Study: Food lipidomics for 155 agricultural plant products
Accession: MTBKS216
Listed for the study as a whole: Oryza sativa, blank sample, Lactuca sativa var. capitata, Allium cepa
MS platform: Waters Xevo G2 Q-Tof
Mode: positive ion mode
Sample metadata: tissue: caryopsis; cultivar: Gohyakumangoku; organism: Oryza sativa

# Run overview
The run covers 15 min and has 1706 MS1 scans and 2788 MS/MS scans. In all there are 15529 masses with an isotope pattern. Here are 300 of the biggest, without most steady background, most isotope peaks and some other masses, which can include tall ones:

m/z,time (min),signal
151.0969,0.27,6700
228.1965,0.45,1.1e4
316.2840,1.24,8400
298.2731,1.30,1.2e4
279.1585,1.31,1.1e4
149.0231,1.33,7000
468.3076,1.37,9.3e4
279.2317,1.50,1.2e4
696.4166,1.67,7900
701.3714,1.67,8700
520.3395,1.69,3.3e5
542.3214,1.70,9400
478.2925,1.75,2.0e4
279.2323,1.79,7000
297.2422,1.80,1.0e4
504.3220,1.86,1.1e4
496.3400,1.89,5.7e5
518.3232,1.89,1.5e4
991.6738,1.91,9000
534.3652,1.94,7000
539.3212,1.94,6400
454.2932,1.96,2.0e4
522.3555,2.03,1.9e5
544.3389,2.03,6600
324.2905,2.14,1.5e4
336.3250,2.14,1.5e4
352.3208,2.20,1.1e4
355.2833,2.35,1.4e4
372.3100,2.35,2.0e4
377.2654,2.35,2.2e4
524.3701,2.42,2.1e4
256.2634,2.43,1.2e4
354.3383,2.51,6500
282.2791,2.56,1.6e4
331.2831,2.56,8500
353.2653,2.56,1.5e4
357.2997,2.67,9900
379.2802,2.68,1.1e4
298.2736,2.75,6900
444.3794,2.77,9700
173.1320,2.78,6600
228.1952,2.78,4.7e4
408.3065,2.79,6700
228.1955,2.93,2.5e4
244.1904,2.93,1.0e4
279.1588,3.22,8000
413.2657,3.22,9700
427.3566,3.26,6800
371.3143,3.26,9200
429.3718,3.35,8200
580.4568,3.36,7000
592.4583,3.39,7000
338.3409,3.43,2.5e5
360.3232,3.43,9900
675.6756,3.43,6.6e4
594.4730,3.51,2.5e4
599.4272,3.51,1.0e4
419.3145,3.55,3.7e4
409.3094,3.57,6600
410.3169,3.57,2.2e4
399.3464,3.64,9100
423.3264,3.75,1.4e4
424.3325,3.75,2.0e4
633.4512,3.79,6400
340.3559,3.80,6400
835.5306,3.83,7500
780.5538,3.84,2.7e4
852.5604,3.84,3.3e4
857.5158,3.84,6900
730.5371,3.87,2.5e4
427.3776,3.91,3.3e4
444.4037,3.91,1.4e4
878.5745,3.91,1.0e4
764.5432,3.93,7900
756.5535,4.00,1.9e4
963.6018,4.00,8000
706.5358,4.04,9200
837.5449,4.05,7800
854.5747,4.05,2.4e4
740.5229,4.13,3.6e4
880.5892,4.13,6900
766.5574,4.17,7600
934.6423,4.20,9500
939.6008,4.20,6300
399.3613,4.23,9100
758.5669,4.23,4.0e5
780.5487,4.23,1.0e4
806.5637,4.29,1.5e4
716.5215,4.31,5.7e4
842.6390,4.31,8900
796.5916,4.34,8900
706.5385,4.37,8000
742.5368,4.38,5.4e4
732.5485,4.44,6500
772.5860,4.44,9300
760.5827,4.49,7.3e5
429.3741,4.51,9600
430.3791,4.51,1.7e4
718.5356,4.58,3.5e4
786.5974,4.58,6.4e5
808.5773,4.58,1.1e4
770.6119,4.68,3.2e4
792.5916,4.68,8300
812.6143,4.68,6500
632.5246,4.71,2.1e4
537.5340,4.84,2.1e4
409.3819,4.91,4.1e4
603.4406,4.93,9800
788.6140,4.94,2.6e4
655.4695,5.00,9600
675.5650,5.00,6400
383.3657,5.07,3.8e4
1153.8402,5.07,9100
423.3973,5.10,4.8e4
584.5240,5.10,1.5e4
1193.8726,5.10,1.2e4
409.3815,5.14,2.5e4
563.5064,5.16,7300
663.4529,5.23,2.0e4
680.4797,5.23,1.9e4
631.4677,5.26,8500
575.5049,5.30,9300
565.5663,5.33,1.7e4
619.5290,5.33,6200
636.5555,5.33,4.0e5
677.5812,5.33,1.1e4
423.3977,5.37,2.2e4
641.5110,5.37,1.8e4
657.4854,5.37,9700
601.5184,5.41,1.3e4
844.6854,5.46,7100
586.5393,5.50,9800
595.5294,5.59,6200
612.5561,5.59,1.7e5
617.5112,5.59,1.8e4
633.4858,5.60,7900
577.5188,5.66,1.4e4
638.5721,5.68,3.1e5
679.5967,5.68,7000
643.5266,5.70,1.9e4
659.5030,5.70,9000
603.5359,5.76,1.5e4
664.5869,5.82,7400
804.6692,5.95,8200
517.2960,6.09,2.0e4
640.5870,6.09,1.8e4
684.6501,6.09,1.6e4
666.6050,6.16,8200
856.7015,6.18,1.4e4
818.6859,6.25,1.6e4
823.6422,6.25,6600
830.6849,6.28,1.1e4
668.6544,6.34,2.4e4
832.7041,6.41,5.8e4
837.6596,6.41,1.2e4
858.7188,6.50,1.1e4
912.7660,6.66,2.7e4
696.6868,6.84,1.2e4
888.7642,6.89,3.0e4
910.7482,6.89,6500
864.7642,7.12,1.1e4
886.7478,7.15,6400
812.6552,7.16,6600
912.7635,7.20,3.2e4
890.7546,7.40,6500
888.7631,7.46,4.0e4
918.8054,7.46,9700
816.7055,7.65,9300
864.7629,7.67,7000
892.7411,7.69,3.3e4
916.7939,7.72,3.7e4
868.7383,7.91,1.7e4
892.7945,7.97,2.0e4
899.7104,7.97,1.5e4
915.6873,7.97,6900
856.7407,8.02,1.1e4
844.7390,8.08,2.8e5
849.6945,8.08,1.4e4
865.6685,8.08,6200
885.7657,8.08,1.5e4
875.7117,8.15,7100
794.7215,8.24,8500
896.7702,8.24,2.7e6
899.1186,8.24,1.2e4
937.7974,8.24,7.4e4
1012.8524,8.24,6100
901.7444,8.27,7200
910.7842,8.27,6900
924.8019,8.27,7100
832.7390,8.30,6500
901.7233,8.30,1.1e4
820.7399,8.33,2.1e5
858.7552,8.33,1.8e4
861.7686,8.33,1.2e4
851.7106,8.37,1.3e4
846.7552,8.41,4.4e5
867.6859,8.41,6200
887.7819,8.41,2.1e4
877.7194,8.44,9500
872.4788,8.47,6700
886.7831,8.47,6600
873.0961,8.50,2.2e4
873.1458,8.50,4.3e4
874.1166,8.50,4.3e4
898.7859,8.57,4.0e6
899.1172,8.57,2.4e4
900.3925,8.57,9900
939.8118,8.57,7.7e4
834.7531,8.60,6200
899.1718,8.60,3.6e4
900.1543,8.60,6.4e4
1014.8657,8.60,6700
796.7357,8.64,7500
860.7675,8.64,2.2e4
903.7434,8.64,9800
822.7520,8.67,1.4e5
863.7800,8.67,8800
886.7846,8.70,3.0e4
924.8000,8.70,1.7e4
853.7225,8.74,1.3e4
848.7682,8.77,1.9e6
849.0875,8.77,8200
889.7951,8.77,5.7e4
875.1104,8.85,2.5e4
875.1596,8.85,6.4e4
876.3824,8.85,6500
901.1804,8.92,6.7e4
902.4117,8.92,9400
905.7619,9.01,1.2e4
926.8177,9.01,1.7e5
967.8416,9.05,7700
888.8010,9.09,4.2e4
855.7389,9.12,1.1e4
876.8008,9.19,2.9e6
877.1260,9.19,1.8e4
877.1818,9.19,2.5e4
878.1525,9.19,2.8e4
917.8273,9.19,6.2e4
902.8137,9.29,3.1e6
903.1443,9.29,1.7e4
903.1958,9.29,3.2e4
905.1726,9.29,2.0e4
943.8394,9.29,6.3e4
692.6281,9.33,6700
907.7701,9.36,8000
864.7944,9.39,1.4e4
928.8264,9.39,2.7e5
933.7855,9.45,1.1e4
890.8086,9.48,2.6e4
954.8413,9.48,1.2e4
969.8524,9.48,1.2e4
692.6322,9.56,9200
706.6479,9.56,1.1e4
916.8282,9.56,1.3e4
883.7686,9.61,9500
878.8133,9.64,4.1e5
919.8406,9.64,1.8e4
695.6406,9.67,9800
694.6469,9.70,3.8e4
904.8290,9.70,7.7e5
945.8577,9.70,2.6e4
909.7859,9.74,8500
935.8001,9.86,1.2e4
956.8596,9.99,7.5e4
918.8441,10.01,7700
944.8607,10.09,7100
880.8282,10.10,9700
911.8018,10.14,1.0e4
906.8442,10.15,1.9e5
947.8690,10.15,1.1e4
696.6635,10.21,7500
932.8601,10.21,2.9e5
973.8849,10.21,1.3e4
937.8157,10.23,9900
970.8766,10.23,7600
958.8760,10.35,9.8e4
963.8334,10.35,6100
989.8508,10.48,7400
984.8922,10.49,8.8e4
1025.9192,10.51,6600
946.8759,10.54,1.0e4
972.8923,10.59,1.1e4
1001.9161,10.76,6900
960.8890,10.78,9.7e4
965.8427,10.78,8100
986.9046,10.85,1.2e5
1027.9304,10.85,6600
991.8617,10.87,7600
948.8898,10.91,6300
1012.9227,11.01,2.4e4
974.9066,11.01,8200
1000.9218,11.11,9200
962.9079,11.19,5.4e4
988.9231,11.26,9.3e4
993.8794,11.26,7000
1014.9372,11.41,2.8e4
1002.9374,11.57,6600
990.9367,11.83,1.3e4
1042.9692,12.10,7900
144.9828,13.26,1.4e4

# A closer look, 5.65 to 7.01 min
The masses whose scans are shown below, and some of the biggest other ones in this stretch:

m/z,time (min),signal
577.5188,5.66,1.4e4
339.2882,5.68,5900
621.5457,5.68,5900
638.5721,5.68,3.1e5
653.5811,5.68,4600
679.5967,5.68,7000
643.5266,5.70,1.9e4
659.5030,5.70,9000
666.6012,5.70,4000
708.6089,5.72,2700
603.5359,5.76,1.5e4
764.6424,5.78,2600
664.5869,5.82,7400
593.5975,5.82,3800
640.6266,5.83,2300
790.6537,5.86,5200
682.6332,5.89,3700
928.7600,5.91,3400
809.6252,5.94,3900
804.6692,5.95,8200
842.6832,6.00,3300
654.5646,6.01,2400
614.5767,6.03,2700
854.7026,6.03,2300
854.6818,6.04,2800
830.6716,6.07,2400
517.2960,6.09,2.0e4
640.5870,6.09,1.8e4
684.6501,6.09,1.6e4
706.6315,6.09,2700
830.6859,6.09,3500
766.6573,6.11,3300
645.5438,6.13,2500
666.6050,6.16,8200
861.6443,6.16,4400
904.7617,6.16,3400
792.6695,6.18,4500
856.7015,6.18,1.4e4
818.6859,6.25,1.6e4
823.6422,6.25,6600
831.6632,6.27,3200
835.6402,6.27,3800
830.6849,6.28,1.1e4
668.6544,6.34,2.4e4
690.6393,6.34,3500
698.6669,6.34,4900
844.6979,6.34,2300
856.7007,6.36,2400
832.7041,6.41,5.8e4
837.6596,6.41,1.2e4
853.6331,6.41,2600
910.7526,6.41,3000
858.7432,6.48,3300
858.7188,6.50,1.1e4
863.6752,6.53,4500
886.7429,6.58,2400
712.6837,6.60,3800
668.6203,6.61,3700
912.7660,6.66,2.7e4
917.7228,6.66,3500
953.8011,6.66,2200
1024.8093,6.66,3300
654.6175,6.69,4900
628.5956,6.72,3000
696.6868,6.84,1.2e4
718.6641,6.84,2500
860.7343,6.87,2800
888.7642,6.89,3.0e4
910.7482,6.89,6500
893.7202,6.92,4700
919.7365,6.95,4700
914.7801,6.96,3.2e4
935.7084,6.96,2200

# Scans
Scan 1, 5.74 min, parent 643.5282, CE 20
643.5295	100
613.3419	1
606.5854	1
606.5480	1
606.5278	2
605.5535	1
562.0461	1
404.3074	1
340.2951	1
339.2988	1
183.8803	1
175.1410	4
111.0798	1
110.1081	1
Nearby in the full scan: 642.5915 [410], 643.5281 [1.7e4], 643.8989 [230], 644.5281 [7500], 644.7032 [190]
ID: Best ion formula, uncertain: C39H72NaO5+. This ion alone may not settle the call.

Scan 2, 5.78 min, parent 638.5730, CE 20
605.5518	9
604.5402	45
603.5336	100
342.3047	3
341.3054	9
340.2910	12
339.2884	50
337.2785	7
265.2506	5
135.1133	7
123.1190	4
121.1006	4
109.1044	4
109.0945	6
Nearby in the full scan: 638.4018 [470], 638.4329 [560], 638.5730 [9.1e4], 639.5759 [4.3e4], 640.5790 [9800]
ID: Appears at about the same time as scan 1, and together they fit one molecule, C39H72O5, as [M+Na]+ there and [M+NH4]+ here. DG 18:1_18:1, C39H72O5, [M+NH4]+; diacylglycerol by its class-specific fragments.
Fragment ions: 603.5336 C39H71O4+ (loss of H2O + NH3); 341.3054 C21H41O3+; 339.2884 C21H39O3+; 265.2506 C18H33O+; 121.1006 C9H13+

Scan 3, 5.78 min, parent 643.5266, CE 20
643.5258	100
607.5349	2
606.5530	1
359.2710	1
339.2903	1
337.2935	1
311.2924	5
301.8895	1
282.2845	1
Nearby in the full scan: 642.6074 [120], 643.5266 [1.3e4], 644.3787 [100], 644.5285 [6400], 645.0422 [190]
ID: Elutes with scan 2, and the two masses fit one molecule, C39H72O5, as [M+NH4]+ there and [M+Na]+ here. So this ion is probably C39H72NaO5+.
Fragment ions: 643.5258 C39H72NaO5+ (precursor); 607.5349 C38H71O5+ (loss of CHNa); 339.2903 C21H39O3+; 311.2924 C20H39O2+

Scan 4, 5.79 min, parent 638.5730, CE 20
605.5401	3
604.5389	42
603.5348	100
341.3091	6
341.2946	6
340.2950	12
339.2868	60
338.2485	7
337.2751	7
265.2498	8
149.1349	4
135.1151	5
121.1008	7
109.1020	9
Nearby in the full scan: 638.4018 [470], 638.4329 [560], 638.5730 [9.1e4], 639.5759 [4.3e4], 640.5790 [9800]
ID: Comes out with scan 1, and together they fit one molecule, C39H72O5, as [M+Na]+ there and [M+NH4]+ here. DG 18:1_18:1, C39H72O5, [M+NH4]+; diacylglycerol by its class-specific fragments.
Fragment ions: 603.5348 C39H71O4+ (loss of H2O + NH3); 339.2868 C21H39O3+; 337.2751 C21H37O3+; 121.1008 C9H13+; 109.1020 C8H13+

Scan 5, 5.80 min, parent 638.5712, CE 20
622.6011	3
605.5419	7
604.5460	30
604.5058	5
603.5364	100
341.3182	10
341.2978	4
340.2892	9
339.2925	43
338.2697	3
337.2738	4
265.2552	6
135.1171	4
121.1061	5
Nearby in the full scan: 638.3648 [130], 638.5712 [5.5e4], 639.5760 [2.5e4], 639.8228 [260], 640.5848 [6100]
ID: Appears at about the same time as scan 1, and the two masses fit one molecule, C39H72O5, as [M+Na]+ there and [M+NH4]+ here. That would make the ion C39H76NO5+.
Fragment ions: 603.5364 C39H71O4+ (loss of H2O + NH3); 341.3182 C25H41+; 337.2738 C21H37O3+

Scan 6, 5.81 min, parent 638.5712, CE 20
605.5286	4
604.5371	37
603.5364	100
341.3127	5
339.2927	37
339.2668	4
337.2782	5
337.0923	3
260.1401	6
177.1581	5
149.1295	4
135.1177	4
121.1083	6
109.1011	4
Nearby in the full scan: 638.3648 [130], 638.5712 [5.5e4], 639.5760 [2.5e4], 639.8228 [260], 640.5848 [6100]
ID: Appears at about the same time as scan 1, and the two masses fit one molecule, C39H72O5, as [M+Na]+ there and [M+NH4]+ here. The ion is then C39H76NO5+.
Fragment ions: 603.5364 C39H71O4+ (loss of H2O + NH3); 339.2668 C24H35O+; 109.1011 C8H13+

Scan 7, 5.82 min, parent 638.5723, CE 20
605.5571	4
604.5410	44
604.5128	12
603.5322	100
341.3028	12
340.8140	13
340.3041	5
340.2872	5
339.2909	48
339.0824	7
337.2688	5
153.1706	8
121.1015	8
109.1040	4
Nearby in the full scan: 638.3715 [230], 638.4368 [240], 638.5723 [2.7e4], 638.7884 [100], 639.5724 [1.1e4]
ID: Elutes with scan 1, and together they fit one molecule, C39H72O5, as [M+Na]+ there and [M+NH4]+ here. [M+NH4]+ of DG 18:1_18:1, C39H72O5 (rule-based lipid annotation).
Fragment ions: 603.5322 C39H71O4+ (loss of H2O + NH3); 341.3028 C21H41O3+; 340.2872 C20H38NO3+; 339.2909 C21H39O3+; 121.1015 C9H13+

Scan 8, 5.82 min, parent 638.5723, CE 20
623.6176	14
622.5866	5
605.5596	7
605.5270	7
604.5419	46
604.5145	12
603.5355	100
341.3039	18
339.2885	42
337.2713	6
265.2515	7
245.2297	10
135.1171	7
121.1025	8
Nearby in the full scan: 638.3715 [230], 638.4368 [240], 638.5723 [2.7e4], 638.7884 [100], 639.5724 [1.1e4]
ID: Elutes with scan 1, and together they fit one molecule, C39H72O5, as [M+Na]+ there and [M+NH4]+ here. Fragments are those of a diacylglycerol. Mass fits DG 36:2, C39H72O5, as [M+NH4]+.
Fragment ions: 603.5355 C39H71O4+ (loss of H2O + NH3); 341.3039 C21H41O3+; 339.2885 C21H39O3+; 337.2713 C21H37O3+; 265.2515 C18H33O+; 135.1171 C10H15+; 121.1025 C9H13+

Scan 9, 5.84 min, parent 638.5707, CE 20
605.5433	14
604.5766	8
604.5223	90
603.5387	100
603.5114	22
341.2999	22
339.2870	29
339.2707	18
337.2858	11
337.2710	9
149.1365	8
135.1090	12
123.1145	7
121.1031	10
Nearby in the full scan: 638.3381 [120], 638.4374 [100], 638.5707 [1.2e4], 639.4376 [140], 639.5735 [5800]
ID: Comes out with scan 1, and the two masses fit one molecule, C39H72O5, as [M+Na]+ there and [M+NH4]+ here. [M+NH4]+ of DG 18:1_18:1, C39H72O5 (rule-based lipid annotation).
Fragment ions: 603.5387 C39H71O4+ (loss of H2O + NH3); 339.2870 C21H39O3+; 339.2707 C24H35O+; 337.2710 C21H37O3+

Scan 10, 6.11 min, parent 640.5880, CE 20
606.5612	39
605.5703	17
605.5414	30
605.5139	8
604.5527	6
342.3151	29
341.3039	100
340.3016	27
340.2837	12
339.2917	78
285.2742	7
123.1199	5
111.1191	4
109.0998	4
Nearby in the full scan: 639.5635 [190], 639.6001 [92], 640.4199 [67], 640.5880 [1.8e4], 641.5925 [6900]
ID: The ion is C39H78NO5+.
Fragment ions: 342.3151 C24H40N+; 341.3039 C21H41O3+; 340.3016 C24H38N+; 340.2837 C20H38NO3+

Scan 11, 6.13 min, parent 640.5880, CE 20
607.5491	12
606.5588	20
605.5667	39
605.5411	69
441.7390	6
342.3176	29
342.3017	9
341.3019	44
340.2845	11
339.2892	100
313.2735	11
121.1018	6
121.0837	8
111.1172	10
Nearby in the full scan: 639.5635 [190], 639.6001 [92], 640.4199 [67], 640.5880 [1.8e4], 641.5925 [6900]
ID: The ion is C39H78NO5+. Class: Glycerolipids.
Fragment ions: 342.3176 C24H40N+; 342.3017 C20H40NO3+; 340.2845 C20H38NO3+; 339.2892 C21H39O3+; 313.2735 C19H37O3+; 121.1018 C9H13+; 111.1172 C8H15+

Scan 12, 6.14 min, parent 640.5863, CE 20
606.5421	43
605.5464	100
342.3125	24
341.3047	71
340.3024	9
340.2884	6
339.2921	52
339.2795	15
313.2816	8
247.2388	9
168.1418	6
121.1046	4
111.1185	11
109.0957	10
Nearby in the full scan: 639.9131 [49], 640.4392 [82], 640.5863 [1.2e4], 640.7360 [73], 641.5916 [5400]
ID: The ion is C39H78NO5+. Class: Glycerolipids.
Fragment ions: 606.5421 C38H72NO4+; 605.5464 C39H73O4+ (loss of H2O + NH3); 341.3047 C21H41O3+; 340.3024 C24H38N+

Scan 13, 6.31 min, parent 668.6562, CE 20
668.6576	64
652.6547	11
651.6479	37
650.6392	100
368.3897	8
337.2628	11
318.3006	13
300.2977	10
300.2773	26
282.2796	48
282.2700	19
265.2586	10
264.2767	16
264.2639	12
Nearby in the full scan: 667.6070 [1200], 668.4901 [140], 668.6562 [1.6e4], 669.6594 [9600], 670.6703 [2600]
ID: Ion C42H86NO4+, likely [M+H]+ of C42H85NO4; structure open. Class: Sphingolipids.
Fragment ions: 668.6576 C42H86NO4+ (precursor); 650.6392 C42H84NO3+ (loss of H2O); 368.3897 C24H50NO+; 318.3006 C18H40NO3+; 282.2796 C18H36NO+

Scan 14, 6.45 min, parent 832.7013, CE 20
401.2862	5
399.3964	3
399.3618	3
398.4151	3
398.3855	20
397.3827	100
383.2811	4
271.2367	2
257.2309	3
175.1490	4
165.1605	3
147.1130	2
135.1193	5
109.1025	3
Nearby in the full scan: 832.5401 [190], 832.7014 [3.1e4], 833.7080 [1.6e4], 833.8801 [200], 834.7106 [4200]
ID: Tentative: Sitoindoside I (C51H90O7, [M+NH4]+), CCCCCCCCCCCCCCCC(=O)OCC1OC(OC2CCC3(C)C(=CCC4C3CCC3(C)C(C(C)CCC(CC)C(C)C)CCC43)C2)C(O)C(O)C1O, or a close isomer. Chain isomers are possible.
Fragment ions: 401.2862 C29H37O+; 399.3964 C29H51+; 397.3827 C29H49+; 383.2811 C22H39O5+; 175.1490 C13H19+; 109.1025 C8H13+

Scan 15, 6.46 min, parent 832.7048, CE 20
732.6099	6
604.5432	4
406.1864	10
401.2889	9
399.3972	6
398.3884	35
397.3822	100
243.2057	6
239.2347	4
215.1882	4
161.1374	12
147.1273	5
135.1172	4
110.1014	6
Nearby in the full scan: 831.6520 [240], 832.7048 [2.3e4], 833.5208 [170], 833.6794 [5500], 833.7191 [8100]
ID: [M+NH4]+ of C51H90O7. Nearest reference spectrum Sitoindoside I, CCCCCCCCCCCCCCCC(=O)OCC1OC(OC2CCC3(C)C(=CCC4C3CCC3(C)C(C(C)CCC(CC)C(C)C)CCC43)C2)C(O)C(O)C1O; the fit is partial, so an isomer is as likely. Chain isomers are possible. (Lipids and lipid-like molecules / Steroids and steroid derivatives).
Fragment ions: 401.2889 C22H41O6+; 399.3972 C29H51+; 397.3822 C29H49+; 135.1172 C10H15+

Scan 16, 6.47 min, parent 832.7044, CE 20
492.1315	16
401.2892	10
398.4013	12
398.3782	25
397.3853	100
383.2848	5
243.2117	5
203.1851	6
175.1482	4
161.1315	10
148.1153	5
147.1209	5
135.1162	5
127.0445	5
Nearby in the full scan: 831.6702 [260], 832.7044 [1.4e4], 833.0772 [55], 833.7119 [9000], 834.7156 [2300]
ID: The ion is C51H94NO7+. Class: Steroids and steroid derivatives.
Fragment ions: 401.2892 C22H41O6+; 398.4013 C25H52NO2+; 398.3782 C28H48N+; 397.3853 C29H49+; 243.2117 C18H27+; 175.1482 C13H19+; 161.1315 C12H17+; 135.1162 C10H15+

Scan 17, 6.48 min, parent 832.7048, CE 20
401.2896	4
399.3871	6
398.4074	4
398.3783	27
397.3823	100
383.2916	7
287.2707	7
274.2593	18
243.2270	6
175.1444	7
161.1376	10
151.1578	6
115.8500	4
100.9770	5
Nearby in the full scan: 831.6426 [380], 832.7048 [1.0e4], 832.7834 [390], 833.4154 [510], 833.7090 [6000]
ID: The ion is C51H94NO7+. Class: Steroids and steroid derivatives.
Fragment ions: 401.2896 C22H41O6+; 398.3783 C28H48N+; 397.3823 C29H49+; 383.2916 C26H39O2+

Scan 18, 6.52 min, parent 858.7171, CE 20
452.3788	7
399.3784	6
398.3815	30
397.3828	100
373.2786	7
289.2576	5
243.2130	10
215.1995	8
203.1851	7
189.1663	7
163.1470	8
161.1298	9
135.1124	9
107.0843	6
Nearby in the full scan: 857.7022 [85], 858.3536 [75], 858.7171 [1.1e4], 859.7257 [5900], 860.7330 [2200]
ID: The ion is C53H96NO7+. Class: Steroids and steroid derivatives.
Fragment ions: 398.3815 C28H48N+; 397.3828 C29H49+; 215.1995 C13H27O2+; 163.1470 C12H19+; 107.0843 C8H11+

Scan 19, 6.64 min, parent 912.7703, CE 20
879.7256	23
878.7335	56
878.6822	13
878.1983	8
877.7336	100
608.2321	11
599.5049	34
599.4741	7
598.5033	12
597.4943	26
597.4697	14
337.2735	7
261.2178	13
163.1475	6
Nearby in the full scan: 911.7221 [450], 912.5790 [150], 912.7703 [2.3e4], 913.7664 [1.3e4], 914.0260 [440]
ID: The ion is C57H102NO7+. Class: Glycerolipids.
Fragment ions: 877.7336 C57H97O6+ (loss of H2O + NH3); 599.5049 C39H67O4+; 598.5033 C35H68NO6+; 597.4697 C35H65O7+; 337.2735 C21H37O3+; 163.1475 C12H19+

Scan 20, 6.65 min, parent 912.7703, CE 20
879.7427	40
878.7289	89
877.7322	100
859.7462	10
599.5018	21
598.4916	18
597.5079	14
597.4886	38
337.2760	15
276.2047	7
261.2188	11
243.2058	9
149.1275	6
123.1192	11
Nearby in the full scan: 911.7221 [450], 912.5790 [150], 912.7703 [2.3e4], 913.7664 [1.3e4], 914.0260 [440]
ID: The ion is C57H102NO7+.
Fragment ions: 878.7289 C56H96NO6+; 877.7322 C57H97O6+ (loss of H2O + NH3); 599.5018 C39H67O4+; 597.5079 C36H69O6+; 597.4886 C39H65O4+

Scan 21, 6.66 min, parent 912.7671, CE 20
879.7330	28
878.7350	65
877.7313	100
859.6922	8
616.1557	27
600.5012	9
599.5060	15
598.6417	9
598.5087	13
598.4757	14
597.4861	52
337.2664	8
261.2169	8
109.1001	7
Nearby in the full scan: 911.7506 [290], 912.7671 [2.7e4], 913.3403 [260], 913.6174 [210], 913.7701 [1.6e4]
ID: The ion is C57H102NO7+. Class: Glycerolipids.
Fragment ions: 877.7313 C57H97O6+ (loss of H2O + NH3); 600.5012 C38H66NO4+; 599.5060 C39H67O4+; 598.5087 C35H68NO6+; 597.4861 C39H65O4+; 109.1001 C8H13+

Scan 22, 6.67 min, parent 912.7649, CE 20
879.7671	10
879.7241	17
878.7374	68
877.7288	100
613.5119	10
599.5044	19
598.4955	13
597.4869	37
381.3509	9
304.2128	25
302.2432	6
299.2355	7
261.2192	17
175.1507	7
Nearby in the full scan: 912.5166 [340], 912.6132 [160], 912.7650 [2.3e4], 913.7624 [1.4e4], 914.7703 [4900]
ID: The ion is C57H102NO7+. Class: Glycerolipids.
Fragment ions: 877.7288 C57H97O6+ (loss of H2O + NH3); 599.5044 C39H67O4+; 597.4869 C39H65O4+; 381.3509 C28H45+; 304.2128 C15H30NO5+; 299.2355 C21H31O+; 261.2192 C18H29O+

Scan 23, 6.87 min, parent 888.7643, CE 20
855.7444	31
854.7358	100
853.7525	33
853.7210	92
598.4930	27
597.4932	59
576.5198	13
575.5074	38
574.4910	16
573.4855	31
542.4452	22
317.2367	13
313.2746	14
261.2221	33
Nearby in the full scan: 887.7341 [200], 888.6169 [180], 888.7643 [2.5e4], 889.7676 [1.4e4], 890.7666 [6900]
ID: The ion is C55H102NO7+. Class: Glycerolipids.
Fragment ions: 853.7210 C55H97O6+ (loss of H2O + NH3); 576.5198 C33H70NO6+; 575.5074 C37H67O4+; 573.4855 C37H65O4+; 542.4452 C31H60NO6+; 313.2746 C19H37O3+; 261.2221 C18H29O+

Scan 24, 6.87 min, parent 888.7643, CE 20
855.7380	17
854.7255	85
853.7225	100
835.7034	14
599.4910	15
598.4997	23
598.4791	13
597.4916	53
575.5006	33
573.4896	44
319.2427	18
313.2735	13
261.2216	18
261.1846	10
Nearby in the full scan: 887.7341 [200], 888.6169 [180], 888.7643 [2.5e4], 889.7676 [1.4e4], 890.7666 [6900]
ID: The ion is C55H102NO7+.
Fragment ions: 854.7255 C54H96NO6+; 853.7225 C55H97O6+ (loss of H2O + NH3); 598.4997 C35H68NO6+; 575.5006 C37H67O4+; 573.4896 C37H65O4+; 319.2427 C24H31+; 313.2735 C19H37O3+; 261.2216 C18H29O+; 261.1846 C17H25O2+

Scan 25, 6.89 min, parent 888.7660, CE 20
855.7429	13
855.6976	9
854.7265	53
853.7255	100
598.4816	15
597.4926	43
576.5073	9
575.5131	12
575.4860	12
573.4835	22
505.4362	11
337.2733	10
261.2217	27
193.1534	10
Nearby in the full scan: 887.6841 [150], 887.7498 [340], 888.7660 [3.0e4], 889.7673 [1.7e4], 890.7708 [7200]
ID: The ion is C55H102NO7+. Class: Glycerolipids.
Fragment ions: 854.7265 C54H96NO6+; 853.7255 C55H97O6+ (loss of H2O + NH3); 575.4860 C33H67O7+; 573.4835 C37H65O4+; 337.2733 C21H37O3+; 261.2217 C18H29O+

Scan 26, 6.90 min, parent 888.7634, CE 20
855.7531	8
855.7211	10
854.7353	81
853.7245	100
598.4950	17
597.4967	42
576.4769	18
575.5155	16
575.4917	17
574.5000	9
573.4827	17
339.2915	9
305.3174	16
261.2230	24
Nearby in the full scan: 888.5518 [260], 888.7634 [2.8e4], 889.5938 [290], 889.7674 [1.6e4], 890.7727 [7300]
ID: The ion is C55H102NO7+.
Fragment ions: 853.7245 C55H97O6+ (loss of H2O + NH3); 574.5000 C33H68NO6+; 261.2230 C18H29O+

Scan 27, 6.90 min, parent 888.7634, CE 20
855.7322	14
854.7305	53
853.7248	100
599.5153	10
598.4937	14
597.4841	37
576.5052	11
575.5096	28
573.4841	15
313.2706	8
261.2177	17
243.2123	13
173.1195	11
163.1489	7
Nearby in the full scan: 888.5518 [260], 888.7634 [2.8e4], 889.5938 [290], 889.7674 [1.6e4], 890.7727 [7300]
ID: The ion is C55H102NO7+. Class: Glycerolipids.
Fragment ions: 854.7305 C54H96NO6+; 853.7248 C55H97O6+ (loss of H2O + NH3); 573.4841 C37H65O4+; 243.2123 C18H27+; 163.1489 C12H19+

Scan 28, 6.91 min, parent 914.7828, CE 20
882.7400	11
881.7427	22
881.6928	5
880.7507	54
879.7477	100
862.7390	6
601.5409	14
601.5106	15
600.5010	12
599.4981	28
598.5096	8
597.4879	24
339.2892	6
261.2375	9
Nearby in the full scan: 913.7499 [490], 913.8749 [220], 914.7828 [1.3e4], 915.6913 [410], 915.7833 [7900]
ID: The ion is C57H104NO7+.
Fragment ions: 879.7477 C57H99O6+ (loss of H2O + NH3); 601.5409 C36H73O6+; 597.4879 C39H65O4+; 339.2892 C21H39O3+

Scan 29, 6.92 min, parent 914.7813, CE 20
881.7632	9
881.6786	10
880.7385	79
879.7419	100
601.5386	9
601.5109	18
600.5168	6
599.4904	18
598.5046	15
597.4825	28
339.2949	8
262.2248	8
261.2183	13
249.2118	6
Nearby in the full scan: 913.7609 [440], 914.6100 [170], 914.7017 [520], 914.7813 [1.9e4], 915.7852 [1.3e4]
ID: The ion is C57H104NO7+. Class: Glycerolipids.
Fragment ions: 880.7385 C56H98NO6+; 879.7419 C57H99O6+ (loss of H2O + NH3); 601.5386 C36H73O6+; 600.5168 C35H70NO6+; 599.4904 C35H67O7+; 598.5046 C35H68NO6+

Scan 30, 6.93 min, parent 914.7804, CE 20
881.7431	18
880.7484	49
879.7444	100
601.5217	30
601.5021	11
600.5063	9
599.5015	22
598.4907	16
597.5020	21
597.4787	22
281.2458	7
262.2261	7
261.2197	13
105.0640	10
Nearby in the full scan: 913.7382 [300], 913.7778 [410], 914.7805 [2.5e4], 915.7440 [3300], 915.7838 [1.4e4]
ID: The ion is C57H104NO7+.
Fragment ions: 879.7444 C57H99O6+ (loss of H2O + NH3); 601.5217 C39H69O4+; 601.5021 C35H69O7+; 599.5015 C39H67O4+; 281.2458 C18H33O2+; 261.2197 C18H29O+

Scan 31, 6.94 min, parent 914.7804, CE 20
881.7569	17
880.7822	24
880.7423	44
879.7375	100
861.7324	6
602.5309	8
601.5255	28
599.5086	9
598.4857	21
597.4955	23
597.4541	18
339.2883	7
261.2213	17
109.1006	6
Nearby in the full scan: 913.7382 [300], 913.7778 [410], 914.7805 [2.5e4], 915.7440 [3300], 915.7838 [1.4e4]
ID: The ion is C57H104NO7+. Class: Glycerolipids.
Fragment ions: 879.7375 C57H99O6+ (loss of H2O + NH3); 861.7324 C57H97O5+ (loss of 2 H2O + NH3); 599.5086 C39H67O4+; 598.4857 C38H64NO4+; 339.2883 C21H39O3+; 261.2213 C18H29O+; 109.1006 C8H13+

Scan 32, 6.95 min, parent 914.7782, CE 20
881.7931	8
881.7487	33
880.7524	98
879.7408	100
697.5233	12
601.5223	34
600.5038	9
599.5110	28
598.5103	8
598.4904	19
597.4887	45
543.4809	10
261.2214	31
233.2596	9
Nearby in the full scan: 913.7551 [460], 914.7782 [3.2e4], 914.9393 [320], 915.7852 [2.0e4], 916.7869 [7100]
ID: The ion is C57H104NO7+.
Fragment ions: 879.7408 C57H99O6+ (loss of H2O + NH3); 601.5223 C39H69O4+; 600.5038 C38H66NO4+; 597.4887 C39H65O4+; 543.4809 C36H63O3+; 261.2214 C18H29O+

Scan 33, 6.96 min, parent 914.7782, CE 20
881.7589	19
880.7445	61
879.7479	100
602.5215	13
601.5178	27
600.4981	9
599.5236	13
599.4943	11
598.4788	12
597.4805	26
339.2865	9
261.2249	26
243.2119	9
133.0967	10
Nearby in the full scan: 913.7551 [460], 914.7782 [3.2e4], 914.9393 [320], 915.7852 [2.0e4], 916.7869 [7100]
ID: The ion is C57H104NO7+. Class: Glycerolipids.
Fragment ions: 880.7445 C56H98NO6+; 879.7479 C57H99O6+ (loss of H2O + NH3); 601.5178 C39H69O4+; 600.4981 C38H66NO4+; 599.5236 C36H71O6+; 243.2119 C18H27+

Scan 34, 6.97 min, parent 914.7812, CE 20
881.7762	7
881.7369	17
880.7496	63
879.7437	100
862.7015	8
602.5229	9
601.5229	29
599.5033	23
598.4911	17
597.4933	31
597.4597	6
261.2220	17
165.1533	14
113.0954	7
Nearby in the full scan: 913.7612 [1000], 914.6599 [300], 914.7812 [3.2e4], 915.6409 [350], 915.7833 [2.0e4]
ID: The ion is C57H104NO7+.
Fragment ions: 879.7437 C57H99O6+ (loss of H2O + NH3); 601.5229 C39H69O4+; 599.5033 C39H67O4+; 261.2220 C18H29O+; 113.0954 C7H13O+

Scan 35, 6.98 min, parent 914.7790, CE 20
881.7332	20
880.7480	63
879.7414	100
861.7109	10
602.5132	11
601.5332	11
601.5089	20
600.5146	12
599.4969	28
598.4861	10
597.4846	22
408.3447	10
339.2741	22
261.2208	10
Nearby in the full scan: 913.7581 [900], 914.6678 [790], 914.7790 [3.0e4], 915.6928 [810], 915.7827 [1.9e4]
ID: The ion is C57H104NO7+. Class: Glycerolipids.
Fragment ions: 879.7414 C57H99O6+ (loss of H2O + NH3); 602.5132 C38H68NO4+; 597.4846 C39H65O4+; 408.3447 C25H46NO3+; 261.2208 C18H29O+

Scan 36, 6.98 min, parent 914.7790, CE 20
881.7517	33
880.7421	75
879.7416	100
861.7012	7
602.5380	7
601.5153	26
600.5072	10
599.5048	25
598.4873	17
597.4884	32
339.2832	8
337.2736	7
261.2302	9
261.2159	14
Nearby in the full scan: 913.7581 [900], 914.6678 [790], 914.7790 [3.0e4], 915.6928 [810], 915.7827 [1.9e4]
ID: The ion is C57H104NO7+. Class: Glycerolipids.
Fragment ions: 880.7421 C56H98NO6+; 879.7416 C57H99O6+ (loss of H2O + NH3); 602.5380 C35H72NO6+; 601.5153 C39H69O4+; 599.5048 C39H67O4+; 598.4873 C38H64NO4+; 597.4884 C39H65O4+; 337.2736 C21H37O3+

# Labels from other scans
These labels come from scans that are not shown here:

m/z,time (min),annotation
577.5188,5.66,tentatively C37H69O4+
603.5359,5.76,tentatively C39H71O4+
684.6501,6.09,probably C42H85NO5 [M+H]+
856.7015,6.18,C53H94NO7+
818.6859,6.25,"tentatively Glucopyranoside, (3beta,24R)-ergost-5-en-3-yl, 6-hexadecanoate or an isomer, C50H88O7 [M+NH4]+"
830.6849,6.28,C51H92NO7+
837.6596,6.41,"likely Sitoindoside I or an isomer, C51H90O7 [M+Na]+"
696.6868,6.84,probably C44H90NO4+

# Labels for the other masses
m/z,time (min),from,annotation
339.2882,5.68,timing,probably an in-source fragment of the molecule that gives 638.5721 (DG 18:1_18:1)
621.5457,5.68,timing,probably [M+H]+ of the molecule that gives 638.5721 (DG 18:1_18:1)
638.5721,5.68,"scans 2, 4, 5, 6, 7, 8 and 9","DG 18:1_18:1, C39H72O5 [M+NH4]+"
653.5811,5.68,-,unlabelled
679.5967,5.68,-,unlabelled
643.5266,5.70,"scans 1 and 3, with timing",probably [M+Na]+ of the molecule that gives 638.5721 (DG 18:1_18:1)
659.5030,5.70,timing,probably [M+K]+ of the molecule that gives 638.5721 (DG 18:1_18:1)
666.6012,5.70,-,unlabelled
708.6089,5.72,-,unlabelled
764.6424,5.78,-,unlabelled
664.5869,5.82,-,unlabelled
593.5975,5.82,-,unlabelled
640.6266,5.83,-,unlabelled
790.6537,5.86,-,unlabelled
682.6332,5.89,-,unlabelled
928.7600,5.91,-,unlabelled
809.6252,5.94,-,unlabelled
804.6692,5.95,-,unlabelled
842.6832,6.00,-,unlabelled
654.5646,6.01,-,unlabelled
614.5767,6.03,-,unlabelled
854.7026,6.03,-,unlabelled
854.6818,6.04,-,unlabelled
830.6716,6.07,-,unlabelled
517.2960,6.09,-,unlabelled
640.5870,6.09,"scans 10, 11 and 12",C39H78NO5+
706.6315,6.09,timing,probably [M+Na]+ of the molecule that gives 684.6501 (C42H85NO5)
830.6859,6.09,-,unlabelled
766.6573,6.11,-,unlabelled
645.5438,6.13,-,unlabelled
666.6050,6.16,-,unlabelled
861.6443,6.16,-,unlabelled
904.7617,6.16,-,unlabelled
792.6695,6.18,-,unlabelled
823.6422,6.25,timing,probably [M+Na]+ of the molecule that gives 818.6859 (C50H88O7)
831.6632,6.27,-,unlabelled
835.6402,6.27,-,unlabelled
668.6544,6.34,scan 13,probably C42H85NO4 [M+H]+
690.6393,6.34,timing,probably [M+Na]+ of the molecule that gives 668.6544 (C42H85NO4)
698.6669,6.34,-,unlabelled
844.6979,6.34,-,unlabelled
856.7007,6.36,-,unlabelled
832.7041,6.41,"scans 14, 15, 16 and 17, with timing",probably [M+NH4]+ of the molecule that gives 837.6596 (likely Sitoindoside I or an isomer)
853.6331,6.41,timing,probably [M+K]+ of the molecule that gives 837.6596 (likely Sitoindoside I or an isomer)
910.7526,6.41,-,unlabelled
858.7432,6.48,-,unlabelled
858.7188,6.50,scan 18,C53H96NO7+
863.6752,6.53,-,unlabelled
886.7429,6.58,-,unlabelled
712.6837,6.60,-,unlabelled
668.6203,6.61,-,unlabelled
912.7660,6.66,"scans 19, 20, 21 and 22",C57H102NO7+
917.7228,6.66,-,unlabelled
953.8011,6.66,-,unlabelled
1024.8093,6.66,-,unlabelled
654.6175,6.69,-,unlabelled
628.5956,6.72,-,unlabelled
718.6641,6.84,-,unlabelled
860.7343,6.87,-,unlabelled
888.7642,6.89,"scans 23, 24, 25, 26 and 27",C55H102NO7+
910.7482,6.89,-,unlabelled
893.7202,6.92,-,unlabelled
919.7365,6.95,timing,probably [M+Na]+ of the molecule that gives 914.7801 (C57H100O7)
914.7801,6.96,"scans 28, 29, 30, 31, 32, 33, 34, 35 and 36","C57H104NO7+, which with 919.7365 and 935.7084 fits [M+NH4]+ of C57H100O7"
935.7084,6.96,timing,probably [M+K]+ of the molecule that gives 914.7801 (C57H100O7)

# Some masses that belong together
- At 5.68 min, 5 masses probably come from one molecule, DG 18:1_18:1 (C39H72O5): 638.5721 [M+NH4]+, 621.5457 [M+H]+, 643.5266 [M+Na]+, 659.5030 [M+K]+ and 339.2882 fragment.
- At 6.09 min, 2 masses probably come from one molecule, C42H85NO5: 684.6501 [M+H]+ and 706.6315 [M+Na]+.
- At 6.25 min, 2 masses probably come from one molecule, tentatively Glucopyranoside, (3beta,24R)-ergost-5-en-3-yl, 6-hexadecanoate or an isomer (C50H88O7): 818.6859 [M+NH4]+ and 823.6422 [M+Na]+.
- At 6.34 min, 2 masses probably come from one molecule, C42H85NO4: 668.6544 [M+H]+ and 690.6393 [M+Na]+.
- At 6.41 min, 3 masses probably come from one molecule, likely Sitoindoside I or an isomer (C51H90O7): 837.6596 [M+Na]+, 832.7041 [M+NH4]+ and 853.6331 [M+K]+.
- At 6.96 min, 3 masses probably come from one molecule, C57H100O7: 914.7801 [M+NH4]+, 919.7365 [M+Na]+ and 935.7084 [M+K]+.